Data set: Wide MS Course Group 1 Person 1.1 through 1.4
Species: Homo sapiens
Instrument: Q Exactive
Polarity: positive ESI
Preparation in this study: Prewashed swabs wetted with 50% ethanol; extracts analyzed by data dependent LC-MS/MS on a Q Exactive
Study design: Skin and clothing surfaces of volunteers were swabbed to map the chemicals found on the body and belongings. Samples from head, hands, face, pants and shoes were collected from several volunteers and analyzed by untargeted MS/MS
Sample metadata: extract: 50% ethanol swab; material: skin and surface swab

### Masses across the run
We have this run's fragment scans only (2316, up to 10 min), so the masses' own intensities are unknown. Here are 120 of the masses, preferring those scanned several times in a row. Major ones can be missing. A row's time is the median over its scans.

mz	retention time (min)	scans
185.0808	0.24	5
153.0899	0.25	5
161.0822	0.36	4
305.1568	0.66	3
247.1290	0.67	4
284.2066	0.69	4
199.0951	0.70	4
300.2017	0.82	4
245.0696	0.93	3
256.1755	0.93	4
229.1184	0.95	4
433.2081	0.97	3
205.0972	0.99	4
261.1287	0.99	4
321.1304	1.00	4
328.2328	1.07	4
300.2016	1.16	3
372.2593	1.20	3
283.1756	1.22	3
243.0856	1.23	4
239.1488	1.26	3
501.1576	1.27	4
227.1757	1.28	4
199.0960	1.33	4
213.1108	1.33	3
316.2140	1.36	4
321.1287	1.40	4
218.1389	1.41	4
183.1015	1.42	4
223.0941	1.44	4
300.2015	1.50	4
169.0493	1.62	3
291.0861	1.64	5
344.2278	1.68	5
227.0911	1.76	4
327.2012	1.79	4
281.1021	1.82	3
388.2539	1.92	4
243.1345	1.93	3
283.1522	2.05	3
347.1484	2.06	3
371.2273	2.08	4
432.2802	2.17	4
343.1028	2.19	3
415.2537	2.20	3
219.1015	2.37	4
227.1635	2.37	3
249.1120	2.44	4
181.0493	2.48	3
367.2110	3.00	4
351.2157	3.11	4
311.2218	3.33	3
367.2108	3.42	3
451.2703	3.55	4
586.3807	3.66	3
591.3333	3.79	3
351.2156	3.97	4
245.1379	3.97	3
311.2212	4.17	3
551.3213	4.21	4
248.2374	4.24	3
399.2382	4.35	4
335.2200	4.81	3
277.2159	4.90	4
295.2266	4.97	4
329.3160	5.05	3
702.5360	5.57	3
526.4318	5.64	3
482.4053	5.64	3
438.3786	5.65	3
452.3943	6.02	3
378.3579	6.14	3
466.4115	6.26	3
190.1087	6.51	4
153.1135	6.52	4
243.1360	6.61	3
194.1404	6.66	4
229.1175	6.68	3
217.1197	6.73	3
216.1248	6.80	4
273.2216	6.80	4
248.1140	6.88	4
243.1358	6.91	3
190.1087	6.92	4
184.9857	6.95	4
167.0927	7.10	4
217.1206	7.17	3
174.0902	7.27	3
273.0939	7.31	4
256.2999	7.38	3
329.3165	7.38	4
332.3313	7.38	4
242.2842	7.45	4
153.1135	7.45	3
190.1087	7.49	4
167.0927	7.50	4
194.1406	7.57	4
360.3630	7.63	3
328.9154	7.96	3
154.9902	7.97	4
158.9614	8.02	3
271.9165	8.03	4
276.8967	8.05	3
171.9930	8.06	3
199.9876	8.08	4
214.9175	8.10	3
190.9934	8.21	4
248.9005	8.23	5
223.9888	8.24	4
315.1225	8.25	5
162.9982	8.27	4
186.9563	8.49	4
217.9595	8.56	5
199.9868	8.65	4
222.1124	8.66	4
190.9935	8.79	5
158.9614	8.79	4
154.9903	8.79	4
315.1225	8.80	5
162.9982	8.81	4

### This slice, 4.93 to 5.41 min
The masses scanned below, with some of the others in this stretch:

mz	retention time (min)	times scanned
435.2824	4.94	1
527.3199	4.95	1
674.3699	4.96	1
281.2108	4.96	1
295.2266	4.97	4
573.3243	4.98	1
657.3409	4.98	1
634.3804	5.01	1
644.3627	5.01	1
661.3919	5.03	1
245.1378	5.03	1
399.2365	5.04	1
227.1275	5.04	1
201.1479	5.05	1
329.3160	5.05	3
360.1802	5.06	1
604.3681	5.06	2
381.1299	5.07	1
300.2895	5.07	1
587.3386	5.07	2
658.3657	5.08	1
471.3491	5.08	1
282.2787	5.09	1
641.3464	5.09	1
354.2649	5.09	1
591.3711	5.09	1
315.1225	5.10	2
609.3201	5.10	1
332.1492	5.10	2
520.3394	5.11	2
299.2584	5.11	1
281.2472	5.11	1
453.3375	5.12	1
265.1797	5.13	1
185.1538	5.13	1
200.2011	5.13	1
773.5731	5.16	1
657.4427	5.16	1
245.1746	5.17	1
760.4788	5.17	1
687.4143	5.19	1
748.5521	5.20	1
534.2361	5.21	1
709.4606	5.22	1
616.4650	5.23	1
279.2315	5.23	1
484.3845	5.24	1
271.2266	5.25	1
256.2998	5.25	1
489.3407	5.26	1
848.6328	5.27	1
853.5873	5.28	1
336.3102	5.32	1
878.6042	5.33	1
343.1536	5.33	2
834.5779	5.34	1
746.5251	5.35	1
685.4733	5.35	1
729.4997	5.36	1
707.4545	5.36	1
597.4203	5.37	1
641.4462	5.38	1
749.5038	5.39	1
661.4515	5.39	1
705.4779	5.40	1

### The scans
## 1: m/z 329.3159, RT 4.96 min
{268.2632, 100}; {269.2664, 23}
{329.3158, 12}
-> Tentatively N,N-dimethyl-3-(tetradecanoylamino)propan-1-amine oxide, CCCCCCCCCCCCCC(=O)NCCC[N+](C)(C)[O-] or a related isomer (C19H40N2O2, [M+H]+). Class: Fatty Acyls.
Peaks: 268.2632: C17H34NO+ (loss of C2H7NO); 329.3158: C19H41N2O2+ precursor

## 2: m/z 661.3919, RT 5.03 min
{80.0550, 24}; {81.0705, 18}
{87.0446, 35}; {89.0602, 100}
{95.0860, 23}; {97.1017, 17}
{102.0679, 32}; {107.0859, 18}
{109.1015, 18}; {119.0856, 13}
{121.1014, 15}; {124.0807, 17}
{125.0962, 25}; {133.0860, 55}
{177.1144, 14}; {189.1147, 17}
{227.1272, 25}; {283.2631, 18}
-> Tentative composition C32H57N2O12+. This ion alone may not settle the call.
Peaks: 81.0705: C6H9+; 87.0446: C4H7O2+; 89.0602: C4H9O2+; 95.0860: C7H11+; 97.1017: C7H13+; 107.0859: C8H11+; 109.1015: C8H13+; 119.0856: C9H11+; 121.1014: C9H13+; 125.0962: C8H13O+; 177.1144: C11H15NO+•; 189.1147: C12H15NO+•; 227.1272: C12H19O4+; 283.2631: C18H35O2+

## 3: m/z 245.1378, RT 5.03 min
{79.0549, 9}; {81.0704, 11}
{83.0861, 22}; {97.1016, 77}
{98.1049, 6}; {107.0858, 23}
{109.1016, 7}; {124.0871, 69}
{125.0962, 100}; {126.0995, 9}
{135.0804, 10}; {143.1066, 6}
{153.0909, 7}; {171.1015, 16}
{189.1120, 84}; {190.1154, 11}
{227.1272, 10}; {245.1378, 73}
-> Composition C12H21O5+; not identified further.
Peaks: 79.0549: C6H7+; 81.0704: C6H9+; 83.0861: C6H11+; 97.1016: C7H13+; 107.0858: C8H11+; 109.1016: C8H13+; 125.0962: C8H13O+; 135.0804: C9H11O+; 143.1066: C8H15O2+; 153.0909: C9H13O2+ (loss of C3H8O3); 171.1015: C9H15O3+ (loss of C3H6O2); 189.1120: C9H17O4+ (loss of C3H4O); 227.1272: C12H19O4+ (loss of H2O); 245.1378: C12H21O5+ precursor

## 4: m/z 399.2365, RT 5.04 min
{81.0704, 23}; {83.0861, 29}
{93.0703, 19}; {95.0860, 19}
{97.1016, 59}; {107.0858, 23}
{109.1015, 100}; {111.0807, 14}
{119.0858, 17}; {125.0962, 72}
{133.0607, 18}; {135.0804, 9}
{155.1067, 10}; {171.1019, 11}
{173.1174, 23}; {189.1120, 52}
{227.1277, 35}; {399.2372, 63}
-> Composition C21H35O7+; not identified further. Possibly formed in the source.
Peaks: 81.0704: C6H9+; 83.0861: C6H11+; 93.0703: C7H9+; 95.0860: C7H11+; 97.1016: C7H13+; 107.0858: C8H11+; 109.1015: C8H13+; 111.0807: C7H11O+; 119.0858: C9H11+; 125.0962: C8H13O+; 135.0804: C9H11O+; 155.1067: C9H15O2+; 171.1019: C9H15O3+; 173.1174: C9H17O3+; 189.1120: C9H17O4+; 227.1277: C12H19O4+; 399.2372: C21H35O7+ precursor

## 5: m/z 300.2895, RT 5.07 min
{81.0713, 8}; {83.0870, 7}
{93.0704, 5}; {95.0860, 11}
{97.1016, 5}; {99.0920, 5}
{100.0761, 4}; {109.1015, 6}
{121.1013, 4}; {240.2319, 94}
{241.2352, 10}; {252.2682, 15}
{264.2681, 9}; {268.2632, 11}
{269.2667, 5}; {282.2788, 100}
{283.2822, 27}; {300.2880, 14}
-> Likely formula C18H37NO2 ([M+H]+, ion C18H38NO2+).
Peaks: 93.0704: C7H9+; 95.0860: C7H11+; 97.1016: C7H13+; 109.1015: C8H13+; 240.2319: C15H30NO+ (loss of C3H8O); 252.2682: C17H34N+ (loss of CH4O2); 264.2681: C18H34N+ (loss of 2 H2O); 268.2632: C17H34NO+ (loss of CH4O); 282.2788: C18H36NO+ (loss of H2O); 300.2880: C18H38NO2+ precursor

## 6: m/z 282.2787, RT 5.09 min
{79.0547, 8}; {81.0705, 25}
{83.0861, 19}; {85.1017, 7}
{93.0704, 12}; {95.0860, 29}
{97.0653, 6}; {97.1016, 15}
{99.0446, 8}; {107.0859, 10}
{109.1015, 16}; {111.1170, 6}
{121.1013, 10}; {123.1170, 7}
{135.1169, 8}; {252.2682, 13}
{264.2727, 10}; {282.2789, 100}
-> Comes out with scan 5, and the two masses fit one molecule, C18H37NO2, as [M+H]+ there and [M+H-H2O]+ here. The ion is then C18H36NO+.
Peaks: 79.0547: C6H7+; 81.0705: C6H9+; 83.0861: C6H11+; 85.1017: C6H13+; 93.0704: C7H9+; 95.0860: C7H11+; 97.0653: C6H9O+; 97.1016: C7H13+; 107.0859: C8H11+; 109.1015: C8H13+; 111.1170: C8H15+; 121.1013: C9H13+; 123.1170: C9H15+; 135.1169: C10H15+; 252.2682: C17H34N+ (loss of CH2O); 282.2789: C18H36NO+ precursor

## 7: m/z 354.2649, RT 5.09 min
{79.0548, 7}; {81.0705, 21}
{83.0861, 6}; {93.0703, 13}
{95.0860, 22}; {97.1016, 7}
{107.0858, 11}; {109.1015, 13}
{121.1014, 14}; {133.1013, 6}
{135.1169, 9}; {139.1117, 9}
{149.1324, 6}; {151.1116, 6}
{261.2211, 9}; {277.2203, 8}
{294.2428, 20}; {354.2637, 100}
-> Composition C20H36NO4+; not identified further.
Peaks: 79.0548: C6H7+; 81.0705: C6H9+; 83.0861: C6H11+; 93.0703: C7H9+; 95.0860: C7H11+; 97.1016: C7H13+; 107.0858: C8H11+; 109.1015: C8H13+; 121.1014: C9H13+; 135.1169: C10H15+; 139.1117: C9H15O+; 149.1324: C11H17+; 151.1116: C10H15O+; 261.2211: C18H29O+ (loss of C2H7NO3); 294.2428: C18H32NO2+ (loss of C2H4O2); 354.2637: C20H36NO4+ precursor

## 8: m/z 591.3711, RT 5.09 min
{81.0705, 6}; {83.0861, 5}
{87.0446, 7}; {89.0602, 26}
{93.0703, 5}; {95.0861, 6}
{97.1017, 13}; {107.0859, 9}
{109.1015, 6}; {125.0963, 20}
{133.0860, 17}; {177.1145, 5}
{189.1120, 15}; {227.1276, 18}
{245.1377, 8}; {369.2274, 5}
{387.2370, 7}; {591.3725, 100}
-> By mass alone: 125.0963 C8H13O+, 109.1015 C8H13+, 107.0859 C8H11+, 97.1017 C7H13+, 95.0861 C7H11+, 93.0703 C7H9+, 89.0602 C4H9O2+, 87.0446 C4H7O2+, 83.0861 C6H11+, 81.0705 C6H9+. Possible markers: 89.0602 (polyethylene glycol unit). Candidate ion formulas, none certain: C30H55O11+ 0.22.

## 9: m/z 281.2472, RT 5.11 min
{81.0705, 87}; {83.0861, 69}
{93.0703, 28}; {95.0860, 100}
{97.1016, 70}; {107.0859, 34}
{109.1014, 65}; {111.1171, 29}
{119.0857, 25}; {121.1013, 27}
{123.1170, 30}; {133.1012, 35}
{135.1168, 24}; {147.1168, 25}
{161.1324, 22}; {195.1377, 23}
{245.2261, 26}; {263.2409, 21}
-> Composition C18H33O2+; not identified further. Class: Fatty Acyls.
Peaks: 81.0705: C6H9+; 83.0861: C6H11+; 93.0703: C7H9+; 95.0860: C7H11+; 97.1016: C7H13+; 107.0859: C8H11+; 109.1014: C8H13+; 111.1171: C8H15+; 119.0857: C9H11+; 121.1013: C9H13+; 123.1170: C9H15+; 135.1168: C10H15+; 147.1168: C11H15+; 195.1377: C12H19O2+ (loss of C6H14); 245.2261: C18H29+ (loss of 2 H2O)

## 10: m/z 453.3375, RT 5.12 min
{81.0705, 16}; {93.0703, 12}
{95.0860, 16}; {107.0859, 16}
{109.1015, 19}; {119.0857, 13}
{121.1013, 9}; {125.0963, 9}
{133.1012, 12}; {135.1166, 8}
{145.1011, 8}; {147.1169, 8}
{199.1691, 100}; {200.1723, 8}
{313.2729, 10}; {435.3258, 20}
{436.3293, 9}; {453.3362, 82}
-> Composition C30H45O3+; not identified further.
Peaks: 81.0705: C6H9+; 93.0703: C7H9+; 95.0860: C7H11+; 107.0859: C8H11+; 109.1015: C8H13+; 119.0857: C9H11+; 121.1013: C9H13+; 125.0963: C8H13O+; 135.1166: C10H15+; 145.1011: C11H13+; 147.1169: C11H15+; 199.1691: C12H23O2+; 313.2729: C19H37O3+; 435.3258: C30H43O2+ (loss of H2O); 453.3362: C30H45O3+ precursor

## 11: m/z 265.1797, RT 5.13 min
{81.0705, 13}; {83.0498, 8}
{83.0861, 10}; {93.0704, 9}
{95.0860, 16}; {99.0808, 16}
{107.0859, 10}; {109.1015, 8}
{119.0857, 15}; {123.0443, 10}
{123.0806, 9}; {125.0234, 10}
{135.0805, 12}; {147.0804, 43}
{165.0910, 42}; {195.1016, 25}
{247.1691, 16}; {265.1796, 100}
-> Composition C16H25O3+; not identified further.
Peaks: 81.0705: C6H9+; 83.0498: C5H7O+; 83.0861: C6H11+; 93.0704: C7H9+; 95.0860: C7H11+; 99.0808: C6H11O+; 107.0859: C8H11+; 109.1015: C8H13+; 119.0857: C9H11+; 123.0443: C7H7O2+; 123.0806: C8H11O+; 125.0234: C6H5O3+; 135.0805: C9H11O+; 147.0804: C10H11O+; 165.0910: C10H13O2+; 195.1016: C11H15O3+ (loss of C5H10); 247.1691: C16H23O2+ (loss of H2O); 265.1796: C16H25O3+ precursor

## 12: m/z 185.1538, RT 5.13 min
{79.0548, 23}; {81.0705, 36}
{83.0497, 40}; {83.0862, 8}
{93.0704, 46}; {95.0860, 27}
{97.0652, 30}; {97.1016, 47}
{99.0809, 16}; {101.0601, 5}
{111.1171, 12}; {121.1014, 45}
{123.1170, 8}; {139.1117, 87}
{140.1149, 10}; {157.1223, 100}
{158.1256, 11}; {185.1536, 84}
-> Composition C11H21O2+; not identified further.
Peaks: 79.0548: C6H7+; 81.0705: C6H9+; 83.0497: C5H7O+; 83.0862: C6H11+; 93.0704: C7H9+; 95.0860: C7H11+ (loss of C4H10O2); 97.0652: C6H9O+ (loss of C5H12O); 97.1016: C7H13+ (loss of C4H8O2); 99.0809: C6H11O+ (loss of C5H10O); 101.0601: C5H9O2+ (loss of C6H12); 111.1171: C8H15+ (loss of C3H6O2); 121.1014: C9H13+; 123.1170: C9H15+ (loss of C2H6O2); 139.1117: C9H15O+ (loss of C2H6O); 157.1223: C9H17O2+ (loss of C2H4); 185.1536: C11H21O2+ precursor

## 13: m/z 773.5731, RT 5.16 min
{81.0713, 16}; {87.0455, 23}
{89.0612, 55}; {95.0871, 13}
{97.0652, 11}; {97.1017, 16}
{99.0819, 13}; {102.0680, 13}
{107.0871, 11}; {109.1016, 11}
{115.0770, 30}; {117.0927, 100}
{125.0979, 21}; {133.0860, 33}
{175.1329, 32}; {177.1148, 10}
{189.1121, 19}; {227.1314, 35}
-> By mass alone: 109.1016 C8H13+, 97.1017 C7H13+, 97.0652 C6H9O+.

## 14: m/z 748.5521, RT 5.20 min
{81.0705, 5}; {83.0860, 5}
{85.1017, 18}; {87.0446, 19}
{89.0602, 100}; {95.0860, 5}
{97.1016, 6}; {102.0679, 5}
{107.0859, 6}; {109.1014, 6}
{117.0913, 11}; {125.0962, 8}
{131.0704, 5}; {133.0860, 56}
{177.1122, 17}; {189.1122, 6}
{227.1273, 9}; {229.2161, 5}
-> By mass alone: 125.0962 C8H13O+, 117.0913 C6H13O2+, 109.1014 C8H13+, 107.0859 C8H11+, 97.1016 C7H13+, 89.0602 C4H9O2+, 87.0446 C4H7O2+, 85.1017 C6H13+, 83.0860 C6H11+, 81.0705 C6H9+. Possible markers: 89.0602 (polyethylene glycol unit). Candidate ion formulas, none certain: C40H79NO9P+ 0.11.

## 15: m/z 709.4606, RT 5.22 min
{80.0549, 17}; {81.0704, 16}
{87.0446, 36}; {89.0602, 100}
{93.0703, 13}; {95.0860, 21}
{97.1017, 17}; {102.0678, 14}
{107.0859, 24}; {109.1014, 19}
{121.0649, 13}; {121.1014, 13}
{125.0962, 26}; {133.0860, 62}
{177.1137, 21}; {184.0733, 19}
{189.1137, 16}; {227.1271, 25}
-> By mass alone: 125.0962 C8H13O+, 121.1014 C9H13+, 121.0649 C8H9O+, 109.1014 C8H13+, 107.0859 C8H11+, 97.1017 C7H13+, 95.0860 C7H11+, 93.0703 C7H9+, 89.0602 C4H9O2+, 87.0446 C4H7O2+, 81.0704 C6H9+. Possible markers: 89.0602 (polyethylene glycol unit).

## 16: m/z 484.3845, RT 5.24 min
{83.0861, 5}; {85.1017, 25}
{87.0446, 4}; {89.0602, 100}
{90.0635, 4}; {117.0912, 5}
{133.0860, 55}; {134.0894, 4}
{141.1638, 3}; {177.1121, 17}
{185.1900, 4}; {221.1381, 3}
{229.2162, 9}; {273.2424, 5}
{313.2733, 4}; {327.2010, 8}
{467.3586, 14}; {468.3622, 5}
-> Tentatively CCCCCCCCCCOCCOCCOCCOCCOCCOCCOCCO or a related isomer (C24H50O8, [M+NH4]+). Class: Organooxygen compounds.
Peaks: 83.0861: C6H11+; 85.1017: C6H13+; 87.0446: C4H7O2+; 89.0602: C4H9O2+; 117.0912: C6H13O2+; 177.1121: C8H17O4+; 185.1900: C12H25O+; 229.2162: C14H29O2+; 327.2010: C14H31O8+; 467.3586: C24H51O8+ (loss of NH3)

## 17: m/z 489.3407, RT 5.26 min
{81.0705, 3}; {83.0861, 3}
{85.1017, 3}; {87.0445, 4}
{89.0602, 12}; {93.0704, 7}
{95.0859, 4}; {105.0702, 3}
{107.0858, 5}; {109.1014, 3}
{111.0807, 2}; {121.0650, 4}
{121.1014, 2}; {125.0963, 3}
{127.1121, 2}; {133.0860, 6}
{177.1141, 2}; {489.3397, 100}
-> Comes out with scan 16, and together they fit one molecule, C24H50O8, as [M+NH4]+ there and [M+Na]+ here. Tentatively CCCCCCCCCCOCCOCCOCCOCCOCCOCCOCCO or a related isomer (C24H50O8, [M+Na]+). Class: Organooxygen compounds. This ion alone may not settle the call.
Peaks: 81.0705: C6H9+; 83.0861: C6H11+; 85.1017: C6H13+; 87.0445: C4H7O2+; 89.0602: C4H9O2+; 93.0704: C7H9+; 95.0859: C7H11+; 105.0702: C8H9+; 107.0858: C8H11+; 109.1014: C8H13+; 111.0807: C7H11O+; 121.0650: C8H9O+; 121.1014: C9H13+; 125.0963: C8H13O+; 127.1121: C8H15O+; 489.3397: C24H50NaO8+ precursor

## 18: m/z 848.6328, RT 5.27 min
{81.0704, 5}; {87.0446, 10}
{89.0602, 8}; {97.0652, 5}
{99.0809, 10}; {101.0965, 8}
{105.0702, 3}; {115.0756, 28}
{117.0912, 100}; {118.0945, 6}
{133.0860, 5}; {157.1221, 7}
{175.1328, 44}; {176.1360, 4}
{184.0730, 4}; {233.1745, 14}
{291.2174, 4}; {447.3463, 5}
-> Likely CC(O)COC(C)COC(C)COC(C)COC(C)COC(C)COC(C)COC(C)COC(C)COC(C)COC(C)COC(C)COC(C)COC(C)CO (C42H86O15, [M+NH4]+). Class: Organooxygen compounds.
Peaks: 81.0704: C6H9+; 87.0446: C4H7O2+; 89.0602: C4H9O2+ (*COC(C)CO); 97.0652: C6H9O+; 99.0809: C6H11O+; 101.0965: C6H13O+; 115.0756: C6H11O2+; 117.0912: C6H13O2+; 157.1221: C9H17O2+; 175.1328: C9H19O3+; 233.1745: C12H25O4+; 447.3463: C28H47O4+
Possible structures for C42H86O15 [M+NH4]+ (probability): CC(O)COC(C)COC(C)COC(C)COC(C)COC(C)COC(C)COC(C)COC(C)COC(C)COC(C)COC(C)COC(C)COC(C)CO: 0.77; not listed: 0.23

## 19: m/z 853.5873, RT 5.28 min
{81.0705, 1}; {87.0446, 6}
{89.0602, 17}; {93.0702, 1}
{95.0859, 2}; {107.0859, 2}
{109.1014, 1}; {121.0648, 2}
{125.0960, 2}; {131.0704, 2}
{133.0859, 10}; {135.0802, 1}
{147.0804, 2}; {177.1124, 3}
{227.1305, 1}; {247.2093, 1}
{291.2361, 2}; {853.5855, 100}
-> Comes out with scan 18, and together they fit one molecule, C42H86O15, as [M+NH4]+ there and [M+Na]+ here. Likely CC(O)COC(C)COC(C)COC(C)COC(C)COC(C)COC(C)COC(C)COC(C)COC(C)COC(C)COC(C)COC(C)COC(C)CO (C42H86O15, [M+Na]+). Class: Organooxygen compounds. This ion alone may not settle the call.
Peaks: 81.0705: C6H9+; 87.0446: C4H7O2+; 89.0602: C4H9O2+ (*COC(C)CO); 93.0702: C7H9+; 95.0859: C7H11+; 107.0859: C8H11+; 109.1014: C8H13+; 121.0648: C8H9O+; 125.0960: C8H13O+; 131.0704: C6H11O3+; 135.0802: C9H11O+; 147.0804: C10H11O+; 177.1124: C8H17O4+; 853.5855: C42H86NaO15+ precursor

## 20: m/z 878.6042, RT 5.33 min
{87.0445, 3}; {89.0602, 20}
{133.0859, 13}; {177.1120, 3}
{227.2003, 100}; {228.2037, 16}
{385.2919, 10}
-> Likely CCCCCCCCCCCC(=O)OCCOCCOCCOCCOCCOCCOCCOCCOCCOCCOCCOCCOCCOCCOCCO or a close isomer (C42H84O17, [M+NH4]+). Class: Fatty Acyls.
Peaks: 89.0602: C4H9O2+; 227.2003: C14H27O2+

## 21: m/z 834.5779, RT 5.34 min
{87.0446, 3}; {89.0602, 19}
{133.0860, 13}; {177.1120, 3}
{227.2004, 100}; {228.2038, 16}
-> Likely CCCCCCCCCCCC(=O)OCCOCCOCCOCCOCCOCCOCCOCCOCCOCCOCCOCCOCCOCCO or a close isomer (C40H80O16, [M+NH4]+).
Peaks: 89.0602: C4H9O2+; 227.2004: C14H27O2+

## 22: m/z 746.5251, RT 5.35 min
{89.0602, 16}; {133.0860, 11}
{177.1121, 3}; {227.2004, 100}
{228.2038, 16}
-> Likely CCCCCCCCCCCC(=O)OCCOCCOCCOCCOCCOCCOCCOCCOCCOCCOCCOCCO or a close isomer (C36H72O14, [M+NH4]+). Class: Fatty Acyls.
Peaks: 89.0602: C4H9O2+; 227.2004: C14H27O2+

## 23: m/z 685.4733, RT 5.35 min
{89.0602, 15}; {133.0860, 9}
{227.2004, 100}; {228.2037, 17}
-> Likely CCCCCCCCCCCC(=O)OCCOCCOCCOCCOCCOCCOCCOCCOCCOCCOCCO or a close isomer (C34H68O13, [M+H]+).
Peaks: 89.0602: C4H9O2+; 227.2004: C14H27O2+

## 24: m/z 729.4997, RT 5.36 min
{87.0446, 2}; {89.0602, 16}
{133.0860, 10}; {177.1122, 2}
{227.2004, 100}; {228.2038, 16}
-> Elutes with scan 22, and together they fit one molecule, C36H72O14, as [M+NH4]+ there and [M+H]+ here. Likely CCCCCCCCCCCC(=O)OCCOCCOCCOCCOCCOCCOCCOCCOCCOCCOCCOCCO or a close isomer (C36H72O14, [M+H]+). Class: Fatty Acyls.
Peaks: 89.0602: C4H9O2+; 227.2004: C14H27O2+

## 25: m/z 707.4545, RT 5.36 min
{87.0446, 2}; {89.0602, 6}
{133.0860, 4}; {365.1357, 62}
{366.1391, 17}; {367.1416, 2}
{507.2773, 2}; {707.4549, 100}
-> Elutes with scan 23, and the two masses fit one molecule, C34H68O13, as [M+H]+ there and [M+Na]+ here. Tentatively CCCCCCCCCCCC(=O)OCCOCCOCCOCCOCCOCCOCCOCCOCCOCCOCCO or a related isomer (C34H68O13, [M+Na]+). This ion alone may not settle the call.
Peaks: 89.0602: C4H9O2+; 707.4549: C34H68NaO13+ precursor

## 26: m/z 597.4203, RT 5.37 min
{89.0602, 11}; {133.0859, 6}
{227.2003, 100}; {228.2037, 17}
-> Likely CCCCCCCCCCCC(=O)OCCOCCOCCOCCOCCOCCOCCOCCOCCO or a close isomer (C30H60O11, [M+H]+). Class: Fatty Acyls.
Peaks: 89.0602: C4H9O2+; 227.2003: C14H27O2+

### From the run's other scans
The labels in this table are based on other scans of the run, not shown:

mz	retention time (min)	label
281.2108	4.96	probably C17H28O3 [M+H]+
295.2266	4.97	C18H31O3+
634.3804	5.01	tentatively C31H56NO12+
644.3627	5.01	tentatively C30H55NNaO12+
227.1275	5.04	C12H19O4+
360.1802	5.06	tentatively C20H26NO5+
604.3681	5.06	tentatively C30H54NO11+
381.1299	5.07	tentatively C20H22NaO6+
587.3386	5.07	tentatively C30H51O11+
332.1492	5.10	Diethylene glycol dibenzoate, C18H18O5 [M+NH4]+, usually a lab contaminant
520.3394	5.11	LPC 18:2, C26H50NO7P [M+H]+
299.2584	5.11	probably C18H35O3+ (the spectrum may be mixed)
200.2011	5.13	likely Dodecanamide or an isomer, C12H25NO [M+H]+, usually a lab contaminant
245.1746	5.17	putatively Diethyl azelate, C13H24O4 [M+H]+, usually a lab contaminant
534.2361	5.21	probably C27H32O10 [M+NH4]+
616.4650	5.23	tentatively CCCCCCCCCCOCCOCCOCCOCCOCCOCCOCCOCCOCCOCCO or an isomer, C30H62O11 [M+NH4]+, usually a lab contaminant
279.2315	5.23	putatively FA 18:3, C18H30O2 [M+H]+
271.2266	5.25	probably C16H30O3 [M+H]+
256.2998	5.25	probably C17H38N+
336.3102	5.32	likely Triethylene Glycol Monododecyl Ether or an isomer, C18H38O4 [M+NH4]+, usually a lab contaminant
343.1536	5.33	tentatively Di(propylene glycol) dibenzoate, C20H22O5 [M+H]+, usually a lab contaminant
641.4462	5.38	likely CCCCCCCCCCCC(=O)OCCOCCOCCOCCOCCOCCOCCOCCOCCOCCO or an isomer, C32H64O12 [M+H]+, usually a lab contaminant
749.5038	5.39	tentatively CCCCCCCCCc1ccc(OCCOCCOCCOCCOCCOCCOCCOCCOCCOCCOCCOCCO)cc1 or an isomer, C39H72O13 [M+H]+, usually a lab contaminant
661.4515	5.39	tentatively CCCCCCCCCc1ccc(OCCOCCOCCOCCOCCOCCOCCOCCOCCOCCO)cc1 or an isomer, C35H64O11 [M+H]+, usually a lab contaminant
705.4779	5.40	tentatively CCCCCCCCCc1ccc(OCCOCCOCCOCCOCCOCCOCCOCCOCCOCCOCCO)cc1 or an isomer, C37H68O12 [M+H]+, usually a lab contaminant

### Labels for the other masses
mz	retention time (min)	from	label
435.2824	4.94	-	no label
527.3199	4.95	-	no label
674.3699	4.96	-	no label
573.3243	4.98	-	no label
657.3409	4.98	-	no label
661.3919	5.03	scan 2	tentatively C32H57N2O12+
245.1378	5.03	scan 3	C12H21O5+
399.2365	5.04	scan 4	C21H35O7+
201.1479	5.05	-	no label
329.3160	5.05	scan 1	tentatively N,N-dimethyl-3-(tetradecanoylamino)propan-1-amine oxide or an isomer, C19H40N2O2 [M+H]+, usually a lab contaminant
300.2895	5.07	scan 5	probably C18H37NO2 [M+H]+
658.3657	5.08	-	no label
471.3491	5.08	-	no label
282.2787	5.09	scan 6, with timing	probably [M+H-H2O]+ of the molecule that gives 300.2895 (C18H37NO2)
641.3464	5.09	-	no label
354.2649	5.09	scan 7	C20H36NO4+
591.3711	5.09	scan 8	no label
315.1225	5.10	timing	probably [M+H]+ of the molecule that gives 332.1492 (Diethylene glycol dibenzoate), usually a lab contaminant
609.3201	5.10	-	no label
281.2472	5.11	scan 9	C18H33O2+
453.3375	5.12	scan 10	C30H45O3+
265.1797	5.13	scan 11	C16H25O3+
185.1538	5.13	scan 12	C11H21O2+
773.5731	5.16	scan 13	no label
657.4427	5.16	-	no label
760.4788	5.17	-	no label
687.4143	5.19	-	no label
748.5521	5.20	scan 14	no label
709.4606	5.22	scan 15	no label
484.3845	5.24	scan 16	tentatively CCCCCCCCCCOCCOCCOCCOCCOCCOCCOCCO or an isomer, C24H50O8 [M+NH4]+, usually a lab contaminant
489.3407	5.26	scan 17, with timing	probably [M+Na]+ of the molecule that gives 484.3845 (tentatively CCCCCCCCCCOCCOCCOCCOCCOCCOCCOCCO or an isomer), usually a lab contaminant
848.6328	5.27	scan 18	likely CC(O)COC(C)COC(C)COC(C)COC(C)COC(C)COC(C)COC(C)COC(C)COC(C)COC(C)COC(C)COC(C)COC(C)CO, C42H86O15 [M+NH4]+, usually a lab contaminant
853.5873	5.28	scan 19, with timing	probably [M+Na]+ of the molecule that gives 848.6328 (C42H86O15), usually a lab contaminant
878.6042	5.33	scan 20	likely CCCCCCCCCCCC(=O)OCCOCCOCCOCCOCCOCCOCCOCCOCCOCCOCCOCCOCCOCCOCCO or an isomer, C42H84O17 [M+NH4]+, usually a lab contaminant
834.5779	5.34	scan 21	likely CCCCCCCCCCCC(=O)OCCOCCOCCOCCOCCOCCOCCOCCOCCOCCOCCOCCOCCOCCO or an isomer, C40H80O16 [M+NH4]+, usually a lab contaminant
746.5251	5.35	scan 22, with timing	probably [M+NH4]+ of the molecule that gives 729.4997 (C36H72O14), usually a lab contaminant
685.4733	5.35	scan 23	likely CCCCCCCCCCCC(=O)OCCOCCOCCOCCOCCOCCOCCOCCOCCOCCOCCO or an isomer, C34H68O13 [M+H]+, usually a lab contaminant
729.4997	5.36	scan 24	likely CCCCCCCCCCCC(=O)OCCOCCOCCOCCOCCOCCOCCOCCOCCOCCOCCOCCO or an isomer, C36H72O14 [M+H]+, usually a lab contaminant
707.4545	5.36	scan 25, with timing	probably [M+Na]+ of the molecule that gives 685.4733 (C34H68O13), usually a lab contaminant
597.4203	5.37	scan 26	likely CCCCCCCCCCCC(=O)OCCOCCOCCOCCOCCOCCOCCOCCOCCO or an isomer, C30H60O11 [M+H]+, usually a lab contaminant

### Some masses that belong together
- At 5.07 min, 2 masses probably come from one molecule, C18H37NO2: 300.2895 [M+H]+ and 282.2787 [M+H-H2O]+.
- At 5.10 min, 2 masses probably come from one molecule, Diethylene glycol dibenzoate (C18H18O5), usually a lab contaminant: 332.1492 [M+NH4]+ and 315.1225 [M+H]+.
- At 5.24 min, 2 masses probably come from one molecule, tentatively CCCCCCCCCCOCCOCCOCCOCCOCCOCCOCCO or an isomer (C24H50O8), usually a lab contaminant: 484.3845 [M+NH4]+ and 489.3407 [M+Na]+.
- At 5.27 min, 2 masses probably come from one molecule, likely CC(O)COC(C)COC(C)COC(C)COC(C)COC(C)COC(C)COC(C)COC(C)COC(C)COC(C)COC(C)COC(C)COC(C)CO (C42H86O15), usually a lab contaminant: 848.6328 [M+NH4]+ and 853.5873 [M+Na]+.
- At 5.35 min, 2 masses probably come from one molecule, likely CCCCCCCCCCCC(=O)OCCOCCOCCOCCOCCOCCOCCOCCOCCOCCOCCO or an isomer (C34H68O13), usually a lab contaminant: 685.4733 [M+H]+ and 707.4545 [M+Na]+.
- At 5.36 min, 2 masses probably come from one molecule, likely CCCCCCCCCCCC(=O)OCCOCCOCCOCCOCCOCCOCCOCCOCCOCCOCCOCCO or an isomer (C36H72O14), usually a lab contaminant: 729.4997 [M+H]+ and 746.5251 [M+NH4]+.